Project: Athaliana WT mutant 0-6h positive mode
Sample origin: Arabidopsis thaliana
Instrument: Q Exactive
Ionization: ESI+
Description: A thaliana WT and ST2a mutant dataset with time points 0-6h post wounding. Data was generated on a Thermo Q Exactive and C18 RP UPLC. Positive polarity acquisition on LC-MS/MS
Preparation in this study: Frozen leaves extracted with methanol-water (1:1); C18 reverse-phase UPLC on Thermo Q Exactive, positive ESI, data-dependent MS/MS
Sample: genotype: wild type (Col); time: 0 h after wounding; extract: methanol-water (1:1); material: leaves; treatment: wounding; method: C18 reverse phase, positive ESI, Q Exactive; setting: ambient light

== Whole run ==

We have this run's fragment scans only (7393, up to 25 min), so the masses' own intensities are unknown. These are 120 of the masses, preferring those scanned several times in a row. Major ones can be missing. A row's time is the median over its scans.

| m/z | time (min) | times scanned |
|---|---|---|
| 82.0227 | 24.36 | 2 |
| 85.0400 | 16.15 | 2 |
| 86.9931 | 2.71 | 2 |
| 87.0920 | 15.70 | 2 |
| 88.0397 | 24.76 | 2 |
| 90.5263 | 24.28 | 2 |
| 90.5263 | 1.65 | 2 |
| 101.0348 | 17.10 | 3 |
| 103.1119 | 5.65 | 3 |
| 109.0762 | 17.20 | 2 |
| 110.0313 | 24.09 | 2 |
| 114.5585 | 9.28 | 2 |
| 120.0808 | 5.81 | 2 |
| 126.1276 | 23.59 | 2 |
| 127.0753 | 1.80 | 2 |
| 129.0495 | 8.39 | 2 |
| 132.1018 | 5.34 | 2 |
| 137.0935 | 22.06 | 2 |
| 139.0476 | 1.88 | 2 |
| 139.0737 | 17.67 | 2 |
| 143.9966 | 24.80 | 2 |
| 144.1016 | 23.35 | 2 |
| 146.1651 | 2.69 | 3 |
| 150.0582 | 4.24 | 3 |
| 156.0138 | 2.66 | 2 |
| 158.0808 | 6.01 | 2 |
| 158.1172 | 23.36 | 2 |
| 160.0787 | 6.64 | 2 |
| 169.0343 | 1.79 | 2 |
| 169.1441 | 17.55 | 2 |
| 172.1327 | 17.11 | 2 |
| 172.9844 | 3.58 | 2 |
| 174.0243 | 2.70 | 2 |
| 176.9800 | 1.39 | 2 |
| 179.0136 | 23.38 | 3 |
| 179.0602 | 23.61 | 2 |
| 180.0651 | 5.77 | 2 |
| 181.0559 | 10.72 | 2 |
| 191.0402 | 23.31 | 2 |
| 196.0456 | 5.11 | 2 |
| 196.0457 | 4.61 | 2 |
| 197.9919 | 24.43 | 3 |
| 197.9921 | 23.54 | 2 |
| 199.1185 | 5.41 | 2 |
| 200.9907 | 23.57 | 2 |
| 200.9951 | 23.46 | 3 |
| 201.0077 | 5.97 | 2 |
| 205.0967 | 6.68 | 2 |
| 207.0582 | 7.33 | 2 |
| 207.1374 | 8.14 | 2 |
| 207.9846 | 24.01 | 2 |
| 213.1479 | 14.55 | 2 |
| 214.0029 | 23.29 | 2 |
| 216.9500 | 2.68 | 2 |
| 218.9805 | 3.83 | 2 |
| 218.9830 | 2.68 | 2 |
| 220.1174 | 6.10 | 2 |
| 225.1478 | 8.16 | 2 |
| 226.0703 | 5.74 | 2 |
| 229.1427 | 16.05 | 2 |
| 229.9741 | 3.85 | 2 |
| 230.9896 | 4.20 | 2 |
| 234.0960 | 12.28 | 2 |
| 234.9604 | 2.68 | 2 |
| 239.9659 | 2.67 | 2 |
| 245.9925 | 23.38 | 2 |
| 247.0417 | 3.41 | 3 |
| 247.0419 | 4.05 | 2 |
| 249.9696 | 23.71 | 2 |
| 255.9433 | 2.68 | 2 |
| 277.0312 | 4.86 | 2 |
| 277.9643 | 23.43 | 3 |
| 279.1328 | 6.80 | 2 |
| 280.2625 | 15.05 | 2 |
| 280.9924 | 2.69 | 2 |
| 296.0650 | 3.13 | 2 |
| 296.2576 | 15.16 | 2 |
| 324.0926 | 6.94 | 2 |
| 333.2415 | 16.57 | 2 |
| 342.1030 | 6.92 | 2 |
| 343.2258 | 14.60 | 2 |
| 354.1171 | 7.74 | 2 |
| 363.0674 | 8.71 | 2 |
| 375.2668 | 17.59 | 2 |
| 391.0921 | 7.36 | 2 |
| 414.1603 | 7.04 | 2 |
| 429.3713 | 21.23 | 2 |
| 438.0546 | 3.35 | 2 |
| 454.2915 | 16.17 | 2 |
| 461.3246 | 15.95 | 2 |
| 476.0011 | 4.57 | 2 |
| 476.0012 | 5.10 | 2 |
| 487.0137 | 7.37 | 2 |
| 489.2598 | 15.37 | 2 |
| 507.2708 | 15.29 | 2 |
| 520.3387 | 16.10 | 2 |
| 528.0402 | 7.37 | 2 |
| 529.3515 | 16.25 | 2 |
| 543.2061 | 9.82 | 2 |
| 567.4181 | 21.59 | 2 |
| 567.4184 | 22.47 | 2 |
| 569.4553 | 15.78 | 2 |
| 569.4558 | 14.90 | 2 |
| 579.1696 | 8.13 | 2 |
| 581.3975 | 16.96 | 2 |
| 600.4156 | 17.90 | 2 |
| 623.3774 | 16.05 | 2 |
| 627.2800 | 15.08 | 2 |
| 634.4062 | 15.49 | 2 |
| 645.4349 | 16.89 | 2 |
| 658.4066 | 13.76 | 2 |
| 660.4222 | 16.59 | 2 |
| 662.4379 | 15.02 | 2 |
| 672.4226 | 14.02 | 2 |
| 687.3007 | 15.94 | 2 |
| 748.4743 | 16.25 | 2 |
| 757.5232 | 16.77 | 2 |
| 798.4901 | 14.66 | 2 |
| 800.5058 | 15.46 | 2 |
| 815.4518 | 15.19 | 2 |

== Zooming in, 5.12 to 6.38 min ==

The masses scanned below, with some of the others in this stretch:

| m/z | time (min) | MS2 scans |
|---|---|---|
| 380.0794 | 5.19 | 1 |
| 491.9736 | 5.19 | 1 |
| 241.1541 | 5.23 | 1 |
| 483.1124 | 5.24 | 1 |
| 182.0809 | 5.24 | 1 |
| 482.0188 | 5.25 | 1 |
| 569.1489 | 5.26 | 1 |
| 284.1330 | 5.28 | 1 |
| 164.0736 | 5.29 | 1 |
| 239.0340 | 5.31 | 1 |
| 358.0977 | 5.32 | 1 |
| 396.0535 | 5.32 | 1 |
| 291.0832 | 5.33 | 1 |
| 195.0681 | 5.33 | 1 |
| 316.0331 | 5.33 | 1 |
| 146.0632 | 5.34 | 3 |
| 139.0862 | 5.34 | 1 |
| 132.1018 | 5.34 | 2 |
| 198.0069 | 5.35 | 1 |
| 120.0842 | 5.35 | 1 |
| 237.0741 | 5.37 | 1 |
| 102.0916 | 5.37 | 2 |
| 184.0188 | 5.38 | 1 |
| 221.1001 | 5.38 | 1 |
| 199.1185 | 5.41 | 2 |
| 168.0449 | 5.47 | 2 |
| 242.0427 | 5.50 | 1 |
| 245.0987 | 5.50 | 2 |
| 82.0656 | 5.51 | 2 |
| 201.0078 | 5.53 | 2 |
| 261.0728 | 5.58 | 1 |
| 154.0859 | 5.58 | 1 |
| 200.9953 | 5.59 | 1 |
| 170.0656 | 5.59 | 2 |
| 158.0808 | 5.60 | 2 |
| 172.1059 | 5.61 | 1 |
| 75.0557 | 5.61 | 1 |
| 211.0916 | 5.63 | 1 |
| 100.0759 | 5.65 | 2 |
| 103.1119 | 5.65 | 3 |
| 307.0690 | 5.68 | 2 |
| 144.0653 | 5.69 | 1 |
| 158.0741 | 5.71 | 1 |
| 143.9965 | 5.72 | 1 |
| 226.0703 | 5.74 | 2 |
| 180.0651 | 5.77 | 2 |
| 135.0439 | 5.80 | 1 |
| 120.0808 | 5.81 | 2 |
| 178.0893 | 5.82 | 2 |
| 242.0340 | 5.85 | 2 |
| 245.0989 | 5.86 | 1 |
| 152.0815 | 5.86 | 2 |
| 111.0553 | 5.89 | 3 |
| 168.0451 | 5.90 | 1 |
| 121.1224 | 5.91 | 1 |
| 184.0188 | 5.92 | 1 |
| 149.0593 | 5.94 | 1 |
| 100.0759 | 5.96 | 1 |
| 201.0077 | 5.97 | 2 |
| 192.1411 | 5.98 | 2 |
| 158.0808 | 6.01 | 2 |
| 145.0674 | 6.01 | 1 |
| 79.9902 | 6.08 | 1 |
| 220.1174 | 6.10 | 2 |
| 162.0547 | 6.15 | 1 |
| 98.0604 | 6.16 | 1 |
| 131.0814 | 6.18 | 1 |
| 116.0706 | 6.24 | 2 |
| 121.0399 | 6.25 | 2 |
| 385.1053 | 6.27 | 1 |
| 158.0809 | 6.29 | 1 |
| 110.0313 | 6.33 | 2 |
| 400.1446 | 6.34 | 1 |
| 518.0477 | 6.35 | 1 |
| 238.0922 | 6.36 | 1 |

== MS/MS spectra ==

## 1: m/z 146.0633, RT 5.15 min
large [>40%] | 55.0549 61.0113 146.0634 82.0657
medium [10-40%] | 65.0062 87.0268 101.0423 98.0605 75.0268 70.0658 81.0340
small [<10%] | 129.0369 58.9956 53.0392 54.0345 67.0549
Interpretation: The ion is C6H12NOS+. Class: Sulfoxides.
Annotated peaks:
- 146.0634 = C6H12NOS+ precursor
- 129.0369 = C6H9OS+
- 101.0423 = C5H9S+
- 98.0605 = C5H8NO+
- 87.0268 = C4H7S+
- 82.0657 = C5H8N+
- 81.0340 = C5H5O+
- 75.0268 = C3H7S+
- 70.0658 = C4H8N+
- 67.0549 = C5H7+
- 65.0062 = CH5OS+
- 61.0113 = C2H5S+
- 58.9956 = C2H3S+
- 55.0549 = C4H7+
- 54.0345 = C3H4N+
- 53.0392 = C4H5+

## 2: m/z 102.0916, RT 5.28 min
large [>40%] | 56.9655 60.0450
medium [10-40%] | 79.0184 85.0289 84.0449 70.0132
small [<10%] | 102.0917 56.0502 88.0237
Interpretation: Ion formula probably C5H12NO+. This ion alone may not settle the call. Much of the strong signal is not assigned to this ion.

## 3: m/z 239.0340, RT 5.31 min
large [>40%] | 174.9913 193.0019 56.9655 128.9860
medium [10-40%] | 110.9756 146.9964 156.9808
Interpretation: Reads as calcium adduct ion (CaC8H11N2O4+).

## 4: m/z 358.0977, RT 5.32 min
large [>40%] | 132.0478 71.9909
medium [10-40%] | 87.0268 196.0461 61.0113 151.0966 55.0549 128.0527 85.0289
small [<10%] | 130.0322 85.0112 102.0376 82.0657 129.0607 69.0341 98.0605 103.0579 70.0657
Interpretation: [M+H]+ of C12H23NO7S2; a weak lead is CS(=O)CCCCC(=NO)SC1OC(CO)C(O)C(O)C1O or something close to it. Class: Organooxygen compounds.
Annotated peaks:
- 151.0966 = C6H15O4+
- 132.0478 = C5H10NOS+
- 130.0322 = C5H8NOS+
- 128.0527 = C6H10NS+
- 103.0579 = C5H11S+
- 102.0376 = C4H8NS+
- 98.0605 = C5H8NO+
- 87.0268 = C4H7S+
- 85.0289 = C4H5O2+
- 85.0112 = C4H5S+
- 82.0657 = C5H8N+
- 71.9909 = C2H2NS+
- 70.0657 = C4H8N+
- 69.0341 = C4H5O+
- 61.0113 = C2H5S+
- 55.0549 = C4H7+
Candidates for C12H23NO7S2 [M+H]+, with the chance of each:
- 41% CS(=O)CCCCC(=NO)SC1OC(CO)C(O)C(O)C1O
- 59% other

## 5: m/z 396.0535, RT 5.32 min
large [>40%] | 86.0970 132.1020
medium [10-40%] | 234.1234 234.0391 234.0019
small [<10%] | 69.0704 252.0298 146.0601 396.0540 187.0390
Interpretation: Elutes with scan 4, and the two masses fit one molecule, C12H23NO7S2, as [M+H]+ there and [M+K]+ here. The ion is then C12H23KNO7S2+.
Annotated peaks:
- 396.0540 = C12H23KNO7S2+ precursor
- 187.0390 = C11H7O3+
- 146.0601 = C9H8NO+
- 132.1020 = C6H14NO2+
- 86.0970 = C5H12N+
- 69.0704 = C5H9+

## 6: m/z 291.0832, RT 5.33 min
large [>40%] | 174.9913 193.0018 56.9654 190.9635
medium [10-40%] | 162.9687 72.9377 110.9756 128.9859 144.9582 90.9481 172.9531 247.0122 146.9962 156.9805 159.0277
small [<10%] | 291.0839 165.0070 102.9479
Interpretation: Reads as calcium adduct ion (CaC7H20N2O6Na+).

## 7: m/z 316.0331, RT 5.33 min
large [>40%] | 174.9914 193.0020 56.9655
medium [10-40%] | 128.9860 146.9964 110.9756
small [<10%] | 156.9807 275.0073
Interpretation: Reads as calcium adduct ion (CaC10H14NO8+).

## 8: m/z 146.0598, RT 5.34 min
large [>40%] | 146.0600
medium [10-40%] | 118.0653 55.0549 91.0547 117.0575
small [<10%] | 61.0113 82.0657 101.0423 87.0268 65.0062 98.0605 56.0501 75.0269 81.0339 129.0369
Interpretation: Ion formula probably C9H8NO+.
Annotated peaks:
- 146.0600 = C9H8NO+ precursor
- 118.0653 = C8H8N+
- 117.0575 = C8H7N+•
- 91.0547 = C7H7+
- 81.0339 = C5H5O+

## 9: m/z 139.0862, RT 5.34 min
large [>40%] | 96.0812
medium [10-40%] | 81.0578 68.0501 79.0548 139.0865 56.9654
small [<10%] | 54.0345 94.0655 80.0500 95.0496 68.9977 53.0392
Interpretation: The ion is C7H11N2O+.
Annotated peaks:
- 139.0865 = C7H11N2O+ precursor
- 96.0812 = C6H10N+
- 95.0496 = C6H7O+
- 94.0655 = C6H8N+
- 80.0500 = C5H6N+
- 79.0548 = C6H7+
- 68.0501 = C4H6N+
- 54.0345 = C3H4N+
- 53.0392 = C4H5+

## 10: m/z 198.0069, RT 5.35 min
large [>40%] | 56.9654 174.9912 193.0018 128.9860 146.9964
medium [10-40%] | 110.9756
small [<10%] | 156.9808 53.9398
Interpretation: Reads as calcium adduct ion (CaC6H8NO4+).

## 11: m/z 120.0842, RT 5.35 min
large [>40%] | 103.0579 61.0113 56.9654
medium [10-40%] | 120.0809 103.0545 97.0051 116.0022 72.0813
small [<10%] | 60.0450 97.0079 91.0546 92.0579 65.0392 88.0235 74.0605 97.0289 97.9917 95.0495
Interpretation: Ion formula probably C5H14NS+. This spectrum alone may not be enough to confirm it.
Annotated peaks:
- 103.0579 = C5H11S+
- 72.0813 = C4H10N+
- 61.0113 = C2H5S+

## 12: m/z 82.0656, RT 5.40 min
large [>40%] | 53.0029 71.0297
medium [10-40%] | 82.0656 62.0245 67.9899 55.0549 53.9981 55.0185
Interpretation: Mass differences fit HCN to 55.0549. Low-mass fragments fit 55.0549 C4H7+. Formula: undetermined. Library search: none.

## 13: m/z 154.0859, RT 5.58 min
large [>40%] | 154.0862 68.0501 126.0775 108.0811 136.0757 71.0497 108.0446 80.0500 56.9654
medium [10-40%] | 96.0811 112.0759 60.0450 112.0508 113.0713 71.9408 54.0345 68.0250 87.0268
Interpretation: The ion is C8H12NO2+.
Annotated peaks:
- 154.0862 = C8H12NO2+ precursor
- 136.0757 = C8H10NO+
- 112.0759 = C6H10NO+
- 108.0811 = C7H10N+
- 108.0446 = C6H6NO+
- 96.0811 = C6H10N+
- 80.0500 = C5H6N+
- 71.0497 = C4H7O+
- 68.0501 = C4H6N+
- 60.0450 = C2H6NO+
- 54.0345 = C3H4N+

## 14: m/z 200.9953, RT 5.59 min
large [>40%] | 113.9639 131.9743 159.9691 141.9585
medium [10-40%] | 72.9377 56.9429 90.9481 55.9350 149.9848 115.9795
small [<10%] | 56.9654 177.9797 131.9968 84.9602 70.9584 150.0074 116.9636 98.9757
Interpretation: Reads as inorganic or metal-containing ion.

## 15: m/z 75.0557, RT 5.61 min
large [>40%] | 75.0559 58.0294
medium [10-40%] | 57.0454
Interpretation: Ion formula probably C2H7N2O+.
Annotated peaks:
- 75.0559 = C2H7N2O+ precursor
- 58.0294 = C2H4NO+
- 57.0454 = C2H5N2+
Candidates for C2H6N2O [M+H]+, with the chance of each:
- 9% Acethydrazide, CC(=O)NN
- 9% 1-hydroxyaziridin-2-amine, NC1CN1O
- 6% Methylurea, CNC(N)=O
- 6% 3-aminoaziridin-2-ol, NC1NC1O
- 70% other

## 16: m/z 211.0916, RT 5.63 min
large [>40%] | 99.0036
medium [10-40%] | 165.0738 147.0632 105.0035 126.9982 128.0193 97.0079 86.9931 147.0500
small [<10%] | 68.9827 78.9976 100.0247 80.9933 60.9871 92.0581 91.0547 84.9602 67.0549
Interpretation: Low-mass fragments fit 91.0547 C7H7+, 67.0549 C5H7+. Formula: undetermined. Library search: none.

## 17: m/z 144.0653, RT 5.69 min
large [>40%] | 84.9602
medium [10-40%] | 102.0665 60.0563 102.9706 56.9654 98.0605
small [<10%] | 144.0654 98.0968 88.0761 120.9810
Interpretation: The ion is C6H10NO3+. Much of the strong signal is not assigned to this ion.

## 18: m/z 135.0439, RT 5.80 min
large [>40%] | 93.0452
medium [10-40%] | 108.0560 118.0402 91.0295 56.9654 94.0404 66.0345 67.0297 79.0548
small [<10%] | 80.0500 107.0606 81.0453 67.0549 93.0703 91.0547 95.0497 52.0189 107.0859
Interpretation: The ion is C8H7O2+.

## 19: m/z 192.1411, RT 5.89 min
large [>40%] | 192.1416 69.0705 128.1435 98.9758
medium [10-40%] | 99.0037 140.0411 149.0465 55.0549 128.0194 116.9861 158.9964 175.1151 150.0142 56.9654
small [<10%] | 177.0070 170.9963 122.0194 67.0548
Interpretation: [M+H]+ of C9H21NOS; a weak lead is 8-aminooctyl-methyl-oxidosulfanium, C[S+]([O-])CCCCCCCCN or something close to it.

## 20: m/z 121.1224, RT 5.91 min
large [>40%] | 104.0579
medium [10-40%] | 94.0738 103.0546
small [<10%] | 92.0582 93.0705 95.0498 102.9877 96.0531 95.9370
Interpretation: Formula: undetermined. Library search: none.

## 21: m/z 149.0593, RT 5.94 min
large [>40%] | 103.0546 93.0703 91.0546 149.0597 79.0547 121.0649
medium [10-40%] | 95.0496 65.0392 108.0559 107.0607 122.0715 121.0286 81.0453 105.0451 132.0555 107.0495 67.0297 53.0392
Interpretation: The ion is C9H9O2+.
Annotated peaks:
- 149.0597 = C9H9O2+ precursor
- 121.0649 = C8H9O+
- 121.0286 = C7H5O2+
- 107.0495 = C7H7O+
- 103.0546 = C8H7+
- 95.0496 = C6H7O+
- 93.0703 = C7H9+
- 91.0546 = C7H7+
- 79.0547 = C6H7+
- 65.0392 = C5H5+
- 53.0392 = C4H5+

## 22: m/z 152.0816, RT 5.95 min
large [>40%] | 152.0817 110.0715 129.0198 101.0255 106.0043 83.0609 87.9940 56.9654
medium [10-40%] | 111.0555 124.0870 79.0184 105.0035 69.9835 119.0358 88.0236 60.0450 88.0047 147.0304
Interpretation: Ion formula probably C7H10N3O+.

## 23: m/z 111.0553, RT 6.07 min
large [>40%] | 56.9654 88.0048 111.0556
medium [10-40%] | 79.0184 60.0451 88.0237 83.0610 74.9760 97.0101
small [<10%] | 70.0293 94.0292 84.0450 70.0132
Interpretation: Mass differences fit CO to 83.0610. Low-mass fragments fit 94.0292 C5H4NO+, 84.0450 C4H6NO+, 83.0610 C4H7N2+, 79.0184 C5H3O+, 70.0293 C3H4NO+, 60.0451 C2H6NO+. Formula: undetermined. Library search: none.

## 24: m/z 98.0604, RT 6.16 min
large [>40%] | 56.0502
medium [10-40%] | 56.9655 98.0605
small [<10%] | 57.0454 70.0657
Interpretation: Likely formula C5H7NO ([M+H]+, ion C5H8NO+).
Annotated peaks:
- 98.0605 = C5H8NO+ precursor
- 70.0657 = C4H8N+
- 56.0502 = C3H6N+
Candidates for C5H7NO [M+H]+, with the chance of each:
- 6% 3,5-dimethyl-1,2-oxazole, Cc1cc(C)on1
- 5% 2,5-Dimethyloxazole, Cc1cnc(C)o1
- 4% 2,4-Dimethyloxazole, Cc1coc(C)n1
- 3% 1-azabicyclo[2.2.0]hexan-3-one, O=C1CN2CCC12
- 82% other

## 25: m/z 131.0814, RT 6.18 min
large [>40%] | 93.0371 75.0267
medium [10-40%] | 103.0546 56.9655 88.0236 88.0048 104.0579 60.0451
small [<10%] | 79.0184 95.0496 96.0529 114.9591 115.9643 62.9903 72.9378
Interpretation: Ion formula probably C5H11N2O2+. This ion alone may not settle the call. Much of the strong signal is not assigned to this ion.

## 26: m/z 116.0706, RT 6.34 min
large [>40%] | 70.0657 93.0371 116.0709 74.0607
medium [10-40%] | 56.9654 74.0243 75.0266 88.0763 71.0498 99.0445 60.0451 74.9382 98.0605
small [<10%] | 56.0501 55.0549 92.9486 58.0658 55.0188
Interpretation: The ion is C5H10NO2+. Possibly formed in the source.
Annotated peaks:
- 116.0709 = C5H10NO2+ precursor
- 99.0445 = C5H7O2+
- 98.0605 = C5H8NO+
- 88.0763 = C4H10NO+
- 74.0607 = C3H8NO+
- 74.0243 = C2H4NO2+
- 71.0498 = C4H7O+
- 70.0657 = C4H8N+
- 60.0451 = C2H6NO+
- 58.0658 = C3H8N+
- 56.0501 = C3H6N+
- 55.0549 = C4H7+
- 55.0188 = C3H3O+

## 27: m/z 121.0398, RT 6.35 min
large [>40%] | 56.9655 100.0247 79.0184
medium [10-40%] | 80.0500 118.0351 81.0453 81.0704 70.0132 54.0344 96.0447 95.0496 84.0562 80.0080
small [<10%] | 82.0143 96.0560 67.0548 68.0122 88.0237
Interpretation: Low-mass fragments fit 81.0453 C4H5N2+, 79.0184 C5H3O+, 54.0344 C3H4N+. Formula: undetermined. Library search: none.

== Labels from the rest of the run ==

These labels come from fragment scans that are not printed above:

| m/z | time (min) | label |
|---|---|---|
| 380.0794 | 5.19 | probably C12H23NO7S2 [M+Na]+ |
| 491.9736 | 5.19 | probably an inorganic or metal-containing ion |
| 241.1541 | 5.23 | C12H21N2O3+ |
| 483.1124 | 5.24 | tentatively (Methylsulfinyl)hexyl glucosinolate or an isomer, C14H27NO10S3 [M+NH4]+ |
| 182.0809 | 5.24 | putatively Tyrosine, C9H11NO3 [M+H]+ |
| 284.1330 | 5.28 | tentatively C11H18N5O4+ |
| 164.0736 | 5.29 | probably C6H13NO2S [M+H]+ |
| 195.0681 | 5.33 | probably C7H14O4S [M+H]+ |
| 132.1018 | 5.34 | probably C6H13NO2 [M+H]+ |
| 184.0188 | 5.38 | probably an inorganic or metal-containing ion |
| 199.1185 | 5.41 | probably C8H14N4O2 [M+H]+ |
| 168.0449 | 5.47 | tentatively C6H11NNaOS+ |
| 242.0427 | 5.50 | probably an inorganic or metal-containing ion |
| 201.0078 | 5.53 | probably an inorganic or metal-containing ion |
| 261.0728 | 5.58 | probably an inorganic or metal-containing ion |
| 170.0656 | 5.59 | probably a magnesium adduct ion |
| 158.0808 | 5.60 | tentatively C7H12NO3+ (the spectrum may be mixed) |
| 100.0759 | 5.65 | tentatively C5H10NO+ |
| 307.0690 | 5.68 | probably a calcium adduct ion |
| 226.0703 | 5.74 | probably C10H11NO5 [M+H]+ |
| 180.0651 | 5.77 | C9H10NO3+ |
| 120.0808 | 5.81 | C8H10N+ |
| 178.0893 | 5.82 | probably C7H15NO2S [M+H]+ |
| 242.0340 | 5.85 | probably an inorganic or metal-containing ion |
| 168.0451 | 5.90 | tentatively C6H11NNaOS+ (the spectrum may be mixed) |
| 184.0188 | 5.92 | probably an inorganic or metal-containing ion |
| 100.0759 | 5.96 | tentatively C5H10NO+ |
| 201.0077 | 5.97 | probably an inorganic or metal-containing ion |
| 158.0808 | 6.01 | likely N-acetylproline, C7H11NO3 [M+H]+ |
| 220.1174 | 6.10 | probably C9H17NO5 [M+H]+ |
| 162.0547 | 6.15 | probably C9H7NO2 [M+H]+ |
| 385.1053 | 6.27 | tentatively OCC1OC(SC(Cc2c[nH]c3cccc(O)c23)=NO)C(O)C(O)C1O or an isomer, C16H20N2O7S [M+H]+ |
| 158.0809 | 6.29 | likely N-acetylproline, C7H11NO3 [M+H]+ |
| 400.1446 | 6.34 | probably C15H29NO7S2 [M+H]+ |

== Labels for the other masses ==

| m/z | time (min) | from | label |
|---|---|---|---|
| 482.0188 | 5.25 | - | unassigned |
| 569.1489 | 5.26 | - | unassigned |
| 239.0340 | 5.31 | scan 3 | probably a calcium adduct ion |
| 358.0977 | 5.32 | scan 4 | tentatively CS(=O)CCCCC(=NO)SC1OC(CO)C(O)C(O)C1O or an isomer, C12H23NO7S2 [M+H]+ |
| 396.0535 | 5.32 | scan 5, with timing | probably [M+K]+ of the molecule that gives 358.0977 (tentatively CS(=O)CCCCC(=NO)SC1OC(CO)C(O)C(O)C1O or an isomer) |
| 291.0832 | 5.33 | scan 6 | probably a calcium adduct ion |
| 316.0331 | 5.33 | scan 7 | probably a calcium adduct ion |
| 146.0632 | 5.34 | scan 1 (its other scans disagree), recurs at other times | C6H12NOS+ (perhaps background, or a peak's tail) |
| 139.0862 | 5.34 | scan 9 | C7H11N2O+ |
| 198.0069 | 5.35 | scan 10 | probably a calcium adduct ion |
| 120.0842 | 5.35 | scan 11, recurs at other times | tentatively C5H14NS+ (perhaps background, or a peak's tail) |
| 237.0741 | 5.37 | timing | probably [M+K]+ of the molecule that gives 199.1185 (C8H14N4O2) |
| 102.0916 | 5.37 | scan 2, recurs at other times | tentatively C5H12NO+ (the spectrum may be mixed) (perhaps background, or a peak's tail) |
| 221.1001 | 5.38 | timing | probably [M+Na]+ of the molecule that gives 199.1185 (C8H14N4O2) |
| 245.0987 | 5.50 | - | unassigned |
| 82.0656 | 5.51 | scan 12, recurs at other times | unassigned (perhaps background, or a peak's tail) |
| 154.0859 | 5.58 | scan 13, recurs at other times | C8H12NO2+ (perhaps background, or a peak's tail) |
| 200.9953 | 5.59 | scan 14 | probably an inorganic or metal-containing ion |
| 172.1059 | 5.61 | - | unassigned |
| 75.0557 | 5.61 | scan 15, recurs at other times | tentatively C2H7N2O+ (perhaps background, or a peak's tail) |
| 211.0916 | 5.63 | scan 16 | unassigned |
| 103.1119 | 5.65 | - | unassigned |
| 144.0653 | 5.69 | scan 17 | probably C6H10NO3+ (the spectrum may be mixed) |
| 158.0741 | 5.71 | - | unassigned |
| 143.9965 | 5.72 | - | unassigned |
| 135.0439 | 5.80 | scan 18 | probably C8H7O2+ |
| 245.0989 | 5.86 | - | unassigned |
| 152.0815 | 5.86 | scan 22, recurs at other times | tentatively C7H10N3O+ (perhaps background, or a peak's tail) |
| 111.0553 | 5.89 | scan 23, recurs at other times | unassigned (perhaps background, or a peak's tail) |
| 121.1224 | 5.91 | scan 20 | unassigned |
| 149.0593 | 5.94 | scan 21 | C9H9O2+ |
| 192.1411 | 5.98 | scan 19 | tentatively 8-aminooctyl-methyl-oxidosulfanium or an isomer, C9H21NOS [M+H]+ |
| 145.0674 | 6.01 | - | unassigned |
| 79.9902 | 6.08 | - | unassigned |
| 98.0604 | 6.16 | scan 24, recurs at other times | probably C5H7NO [M+H]+ (perhaps background, or a peak's tail) |
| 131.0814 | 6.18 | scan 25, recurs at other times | tentatively C5H11N2O2+ (the spectrum may be mixed) (perhaps background, or a peak's tail) |
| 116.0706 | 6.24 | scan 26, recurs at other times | C5H10NO2+ (perhaps background, or a peak's tail) |
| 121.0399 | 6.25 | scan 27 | unassigned |
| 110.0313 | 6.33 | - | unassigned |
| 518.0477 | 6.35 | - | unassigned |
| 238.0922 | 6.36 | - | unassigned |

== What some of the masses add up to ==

- At 5.32 min, 2 masses probably come from one molecule, tentatively CS(=O)CCCCC(=NO)SC1OC(CO)C(O)C(O)C1O or an isomer (C12H23NO7S2): 358.0977 [M+H]+ and 396.0535 [M+K]+.
- At 5.41 min, 3 masses probably come from one molecule, C8H14N4O2: 199.1185 [M+H]+, 221.1001 [M+Na]+ and 237.0741 [M+K]+.